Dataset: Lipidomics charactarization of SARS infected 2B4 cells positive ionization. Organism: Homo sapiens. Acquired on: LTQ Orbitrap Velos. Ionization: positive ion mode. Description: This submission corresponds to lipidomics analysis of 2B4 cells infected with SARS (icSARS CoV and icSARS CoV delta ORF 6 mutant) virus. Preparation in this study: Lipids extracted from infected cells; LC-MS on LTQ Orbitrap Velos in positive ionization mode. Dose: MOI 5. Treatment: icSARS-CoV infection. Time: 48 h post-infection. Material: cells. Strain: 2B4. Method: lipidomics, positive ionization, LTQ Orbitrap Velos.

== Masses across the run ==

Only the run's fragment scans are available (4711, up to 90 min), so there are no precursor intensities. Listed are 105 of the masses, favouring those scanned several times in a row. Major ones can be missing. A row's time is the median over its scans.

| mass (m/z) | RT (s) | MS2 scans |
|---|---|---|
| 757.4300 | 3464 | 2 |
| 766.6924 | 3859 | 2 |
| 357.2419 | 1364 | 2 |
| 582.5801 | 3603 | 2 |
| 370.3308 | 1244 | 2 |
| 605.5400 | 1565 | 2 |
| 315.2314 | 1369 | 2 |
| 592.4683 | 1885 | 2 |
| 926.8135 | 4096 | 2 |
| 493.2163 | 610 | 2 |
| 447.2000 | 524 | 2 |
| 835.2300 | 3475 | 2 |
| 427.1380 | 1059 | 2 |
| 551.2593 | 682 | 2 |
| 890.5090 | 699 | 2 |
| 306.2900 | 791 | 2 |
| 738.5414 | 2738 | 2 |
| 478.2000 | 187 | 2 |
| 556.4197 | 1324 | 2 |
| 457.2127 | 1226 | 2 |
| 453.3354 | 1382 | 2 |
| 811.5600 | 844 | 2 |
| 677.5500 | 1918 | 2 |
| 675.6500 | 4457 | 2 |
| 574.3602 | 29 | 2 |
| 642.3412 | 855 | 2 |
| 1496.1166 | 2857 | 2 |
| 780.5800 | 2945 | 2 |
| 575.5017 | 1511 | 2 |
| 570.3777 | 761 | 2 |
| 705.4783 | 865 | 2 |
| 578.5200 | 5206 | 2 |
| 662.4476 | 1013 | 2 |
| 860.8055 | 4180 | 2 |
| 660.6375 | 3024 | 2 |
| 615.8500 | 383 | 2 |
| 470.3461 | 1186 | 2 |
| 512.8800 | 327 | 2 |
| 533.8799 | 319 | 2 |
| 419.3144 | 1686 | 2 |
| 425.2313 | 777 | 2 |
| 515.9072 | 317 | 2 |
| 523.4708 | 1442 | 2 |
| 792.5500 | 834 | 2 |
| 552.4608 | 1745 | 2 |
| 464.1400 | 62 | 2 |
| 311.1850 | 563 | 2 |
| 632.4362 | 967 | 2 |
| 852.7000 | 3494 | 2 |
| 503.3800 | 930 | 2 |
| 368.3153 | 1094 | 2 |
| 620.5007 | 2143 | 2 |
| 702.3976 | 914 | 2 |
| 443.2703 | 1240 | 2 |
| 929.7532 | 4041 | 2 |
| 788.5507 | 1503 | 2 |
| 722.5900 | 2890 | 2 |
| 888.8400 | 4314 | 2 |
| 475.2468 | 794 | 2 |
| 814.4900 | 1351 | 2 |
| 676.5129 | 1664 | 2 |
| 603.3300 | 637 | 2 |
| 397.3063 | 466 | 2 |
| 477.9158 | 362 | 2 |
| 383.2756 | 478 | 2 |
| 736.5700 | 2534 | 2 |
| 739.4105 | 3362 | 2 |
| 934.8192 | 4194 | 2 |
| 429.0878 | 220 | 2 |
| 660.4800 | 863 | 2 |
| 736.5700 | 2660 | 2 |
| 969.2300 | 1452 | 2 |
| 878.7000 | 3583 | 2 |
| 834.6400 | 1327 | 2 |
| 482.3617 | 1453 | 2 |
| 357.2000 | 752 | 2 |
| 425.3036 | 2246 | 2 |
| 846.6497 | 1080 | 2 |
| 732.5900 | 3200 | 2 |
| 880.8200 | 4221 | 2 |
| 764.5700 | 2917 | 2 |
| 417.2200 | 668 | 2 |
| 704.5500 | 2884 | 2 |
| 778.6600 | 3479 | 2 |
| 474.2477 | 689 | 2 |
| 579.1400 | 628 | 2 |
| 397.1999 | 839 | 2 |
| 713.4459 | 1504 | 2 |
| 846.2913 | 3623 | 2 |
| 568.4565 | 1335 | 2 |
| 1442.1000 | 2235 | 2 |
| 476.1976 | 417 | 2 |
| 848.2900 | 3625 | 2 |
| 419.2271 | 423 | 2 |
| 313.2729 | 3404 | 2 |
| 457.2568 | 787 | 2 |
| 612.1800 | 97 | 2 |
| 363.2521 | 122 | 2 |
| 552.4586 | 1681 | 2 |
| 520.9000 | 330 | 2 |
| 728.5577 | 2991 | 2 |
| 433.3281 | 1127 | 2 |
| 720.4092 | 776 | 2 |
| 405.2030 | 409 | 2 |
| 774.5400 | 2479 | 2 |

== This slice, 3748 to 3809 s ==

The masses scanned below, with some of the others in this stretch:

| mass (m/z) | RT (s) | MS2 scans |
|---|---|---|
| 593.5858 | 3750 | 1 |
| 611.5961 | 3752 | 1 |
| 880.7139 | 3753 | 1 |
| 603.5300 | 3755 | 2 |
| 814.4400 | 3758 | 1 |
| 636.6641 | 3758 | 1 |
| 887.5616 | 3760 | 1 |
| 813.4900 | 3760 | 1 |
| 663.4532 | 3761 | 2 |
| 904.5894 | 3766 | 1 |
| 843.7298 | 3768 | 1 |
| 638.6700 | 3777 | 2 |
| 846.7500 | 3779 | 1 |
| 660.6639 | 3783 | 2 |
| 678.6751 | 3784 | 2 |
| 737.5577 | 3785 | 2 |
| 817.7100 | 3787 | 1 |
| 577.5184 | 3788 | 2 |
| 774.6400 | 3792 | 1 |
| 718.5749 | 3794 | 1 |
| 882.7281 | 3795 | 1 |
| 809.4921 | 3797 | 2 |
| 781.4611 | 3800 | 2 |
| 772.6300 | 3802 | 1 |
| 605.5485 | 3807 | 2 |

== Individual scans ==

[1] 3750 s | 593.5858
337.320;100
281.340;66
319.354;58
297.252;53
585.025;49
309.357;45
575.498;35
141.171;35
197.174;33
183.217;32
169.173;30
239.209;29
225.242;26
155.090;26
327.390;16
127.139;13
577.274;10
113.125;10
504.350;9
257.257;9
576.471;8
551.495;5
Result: Ion formula probably C39H77O3+. This ion alone may not settle the call. Much of the strong signal is not assigned to this ion.

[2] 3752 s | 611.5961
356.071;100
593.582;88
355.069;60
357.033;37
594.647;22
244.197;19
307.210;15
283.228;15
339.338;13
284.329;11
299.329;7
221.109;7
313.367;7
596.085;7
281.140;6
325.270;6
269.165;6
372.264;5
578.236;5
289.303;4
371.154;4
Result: Ion formula probably C39H79O4+. Much of the strong signal is not assigned to this ion.

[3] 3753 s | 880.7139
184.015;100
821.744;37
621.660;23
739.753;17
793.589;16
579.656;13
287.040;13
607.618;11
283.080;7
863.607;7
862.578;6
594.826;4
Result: Assigned ions: 607.618 C44H79+, 184.015 C7H7NO3P+. Tentatively the lipid PC 44:2 (C52H100NO8P, [M+H-H2O]+).

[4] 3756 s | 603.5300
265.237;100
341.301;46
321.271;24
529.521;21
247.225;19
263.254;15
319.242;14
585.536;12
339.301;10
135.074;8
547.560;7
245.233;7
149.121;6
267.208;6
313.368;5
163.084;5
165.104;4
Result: Ion formula C39H71O4+; adduct and structure open. This scan alone may not settle the call. Much of the strong signal is not assigned to this ion.

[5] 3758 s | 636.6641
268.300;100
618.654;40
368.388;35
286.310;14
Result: Losses from the precursor: H2O to 618.654. Fragment formulas: 618.654 C42H84NO+, 268.300 C18H38N+. Tentatively N-[(2S,3R)-3-hydroxyoctadecan-2-yl]tetracosanamide, CCCCCCCCCCCCCCCCCCCCCCCC(=O)NC(C)C(O)CCCCCCCCCCCCCCC or a related isomer (C42H85NO2, [M+H]+). Confidence 0.53.

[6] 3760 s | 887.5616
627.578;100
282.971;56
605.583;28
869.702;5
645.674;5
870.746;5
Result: Ion formula C45H85NaO13P+; adduct and structure open. This scan alone may not settle the call.

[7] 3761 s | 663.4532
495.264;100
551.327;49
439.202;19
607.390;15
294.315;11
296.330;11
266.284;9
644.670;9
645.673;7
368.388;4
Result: Losses from the precursor: C4H8 to 607.390. [M+H]+ of C42H63O4P; probably Tris(2,4-di-tert-butylphenyl)phosphate, CC(C)(C)c1ccc(OP(=O)(Oc2ccc(C(C)(C)C)cc2C(C)(C)C)Oc2ccc(C(C)(C)C)cc2C(C)(C)C)c(C(C)(C)C)c1 or a near isomer. Confidence 0.72.
Chance of each structure for C42H63O4P [M+H]+:
- Tris(2,4-di-tert-butylphenyl)phosphate, CC(C)(C)c1ccc(OP(=O)(Oc2ccc(C(C)(C)C)cc2C(C)(C)C)Oc2ccc(C(C)(C)C)cc2C(C)(C)C)c(C(C)(C)C)c1, p=0.42
- tris(3,5-ditert-butylphenyl) phosphate, CC(C)(C)c1cc(OP(=O)(Oc2cc(C(C)(C)C)cc(C(C)(C)C)c2)Oc2cc(C(C)(C)C)cc(C(C)(C)C)c2)cc(C(C)(C)C)c1, p=0.04
- none of these, p=0.54

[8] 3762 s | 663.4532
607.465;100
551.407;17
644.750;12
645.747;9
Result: [M+H]+ of C42H63O4P, probably Tris(2,4-di-tert-butylphenyl)phosphate, CC(C)(C)c1ccc(OP(=O)(Oc2ccc(C(C)(C)C)cc2C(C)(C)C)Oc2ccc(C(C)(C)C)cc2C(C)(C)C)c(C(C)(C)C)c1. This scan alone may not settle the call. Confidence 0.74.
Chance of each structure for C42H63O4P [M+H]+:
- Tris(2,4-di-tert-butylphenyl)phosphate, CC(C)(C)c1ccc(OP(=O)(Oc2ccc(C(C)(C)C)cc2C(C)(C)C)Oc2ccc(C(C)(C)C)cc2C(C)(C)C)c(C(C)(C)C)c1, p=0.74
- tris(3,5-ditert-butylphenyl) phosphate, CC(C)(C)c1cc(OP(=O)(Oc2cc(C(C)(C)C)cc(C(C)(C)C)c2)Oc2cc(C(C)(C)C)cc(C(C)(C)C)c2)cc(C(C)(C)C)c1, p=0.04
- none of these, p=0.22

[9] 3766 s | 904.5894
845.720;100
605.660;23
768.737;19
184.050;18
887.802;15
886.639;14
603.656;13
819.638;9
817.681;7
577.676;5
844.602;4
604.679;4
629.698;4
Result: Ion formula probably C47H87NO13P+. Much of the strong signal is not assigned to this ion.

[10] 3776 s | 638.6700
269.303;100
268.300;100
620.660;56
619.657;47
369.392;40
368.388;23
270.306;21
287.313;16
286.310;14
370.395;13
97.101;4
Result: Likely inorganic or metal-containing ion. This scan alone may not settle the call. Confidence 0.77.

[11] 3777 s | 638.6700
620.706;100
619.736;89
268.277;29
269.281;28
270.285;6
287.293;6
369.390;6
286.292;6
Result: Likely inorganic or metal-containing ion. This scan alone may not settle the call. Confidence 0.70.

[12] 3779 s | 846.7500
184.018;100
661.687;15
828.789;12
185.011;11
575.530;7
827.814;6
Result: Ion formula probably C53H100NO6+. This scan alone may not settle the call. Much of the strong signal is not assigned to this ion.

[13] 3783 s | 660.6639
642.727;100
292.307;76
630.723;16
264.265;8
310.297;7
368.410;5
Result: Ion formula C44H86NO2+; adduct and structure open. This scan alone may not settle the call. Much of the strong signal is not assigned to this ion.

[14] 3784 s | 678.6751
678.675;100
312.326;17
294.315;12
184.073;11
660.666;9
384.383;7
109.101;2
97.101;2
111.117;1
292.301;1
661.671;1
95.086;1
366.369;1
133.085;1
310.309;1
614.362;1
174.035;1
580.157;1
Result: Losses from the precursor: H2O to 660.666. Small ions: 111.117 C8H15+, 109.101 C8H13+, 97.101 C7H13+, 95.086 C7H11+.

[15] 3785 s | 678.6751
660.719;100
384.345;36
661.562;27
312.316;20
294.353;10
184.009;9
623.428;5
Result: Ion formula probably C44H88NO3+. This scan alone may not settle the call.

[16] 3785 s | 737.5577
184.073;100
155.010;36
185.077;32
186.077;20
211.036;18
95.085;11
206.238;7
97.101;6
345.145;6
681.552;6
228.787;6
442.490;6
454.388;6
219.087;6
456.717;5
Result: Peaks explained: 184.073 C5H15NO4P+, 155.010 C3H8O5P+, 95.085 C7H11+. Probably SM 37:5;O2, C42H77N2O6P, as [M+H]+. Confidence 0.75.

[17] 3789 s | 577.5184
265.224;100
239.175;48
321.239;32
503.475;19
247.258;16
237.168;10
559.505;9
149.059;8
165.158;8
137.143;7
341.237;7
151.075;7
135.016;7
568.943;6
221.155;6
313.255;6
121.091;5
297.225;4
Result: Ion formula C37H69O4+; adduct and structure open. This scan alone may not settle the call. Much of the strong signal is not assigned to this ion.

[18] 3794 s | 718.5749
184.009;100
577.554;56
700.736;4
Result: Ion formula probably C40H81NO7P+. This scan alone may not settle the call. Much of the strong signal is not assigned to this ion.

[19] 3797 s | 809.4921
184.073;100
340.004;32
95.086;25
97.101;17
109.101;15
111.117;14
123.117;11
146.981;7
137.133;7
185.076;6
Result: Small ions: 123.117 C9H15+, 111.117 C8H15+, 109.101 C8H13+, 97.101 C7H13+, 95.086 C7H11+.

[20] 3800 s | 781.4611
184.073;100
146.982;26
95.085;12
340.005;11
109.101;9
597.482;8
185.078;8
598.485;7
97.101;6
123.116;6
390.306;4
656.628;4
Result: Small ions: 123.116 C9H15+, 109.101 C8H13+, 97.101 C7H13+, 95.085 C7H11+.

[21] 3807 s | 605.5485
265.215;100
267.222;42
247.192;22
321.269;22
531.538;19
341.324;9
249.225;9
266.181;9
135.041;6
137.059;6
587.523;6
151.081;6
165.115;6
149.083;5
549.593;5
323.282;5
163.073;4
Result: Ion formula C39H73O4+; adduct and structure open. This scan alone may not settle the call.

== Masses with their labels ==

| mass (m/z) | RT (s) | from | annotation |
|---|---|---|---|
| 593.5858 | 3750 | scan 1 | tentatively C39H77O3+ (the spectrum may be mixed) |
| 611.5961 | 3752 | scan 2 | tentatively C39H79O4+ (the spectrum may be mixed) |
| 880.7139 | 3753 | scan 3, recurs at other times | tentatively PC 44:2, C52H100NO8P [M+H-H2O]+ (perhaps background, or a peak's tail) |
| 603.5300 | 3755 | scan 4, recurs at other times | probably C39H71O4+ (the spectrum may be mixed) (perhaps background, or a peak's tail) |
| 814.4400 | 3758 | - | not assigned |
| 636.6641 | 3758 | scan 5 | tentatively N-[(2S,3R)-3-hydroxyoctadecan-2-yl]tetracosanamide or an isomer, C42H85NO2 [M+H]+ |
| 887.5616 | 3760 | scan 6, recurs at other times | probably C45H85NaO13P+ (perhaps background, or a peak's tail) |
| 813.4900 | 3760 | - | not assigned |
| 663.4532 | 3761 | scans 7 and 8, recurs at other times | likely Tris(2,4-di-tert-butylphenyl)phosphate or an isomer, C42H63O4P [M+H]+, usually a lab contaminant (perhaps background, or a peak's tail) |
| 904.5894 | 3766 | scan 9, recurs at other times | tentatively C47H87NO13P+ (the spectrum may be mixed) (perhaps background, or a peak's tail) |
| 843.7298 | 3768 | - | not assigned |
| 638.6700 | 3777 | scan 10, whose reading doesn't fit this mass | not assigned |
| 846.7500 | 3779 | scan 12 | tentatively C53H100NO6+ (the spectrum may be mixed) |
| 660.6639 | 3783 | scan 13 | probably C44H86NO2+ (the spectrum may be mixed) |
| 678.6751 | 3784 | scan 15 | tentatively C44H88NO3+ |
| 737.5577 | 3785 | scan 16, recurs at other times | likely SM 37:5;O2, C42H77N2O6P [M+H]+ (perhaps background, or a peak's tail) |
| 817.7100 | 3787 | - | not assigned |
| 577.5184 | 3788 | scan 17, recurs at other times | probably C37H69O4+ (the spectrum may be mixed) (perhaps background, or a peak's tail) |
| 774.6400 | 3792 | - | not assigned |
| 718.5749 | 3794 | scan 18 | tentatively C40H81NO7P+ (the spectrum may be mixed) |
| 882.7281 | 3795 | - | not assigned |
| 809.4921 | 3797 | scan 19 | not assigned |
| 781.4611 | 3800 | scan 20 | not assigned |
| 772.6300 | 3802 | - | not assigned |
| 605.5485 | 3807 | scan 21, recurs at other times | probably C39H73O4+ (perhaps background, or a peak's tail) |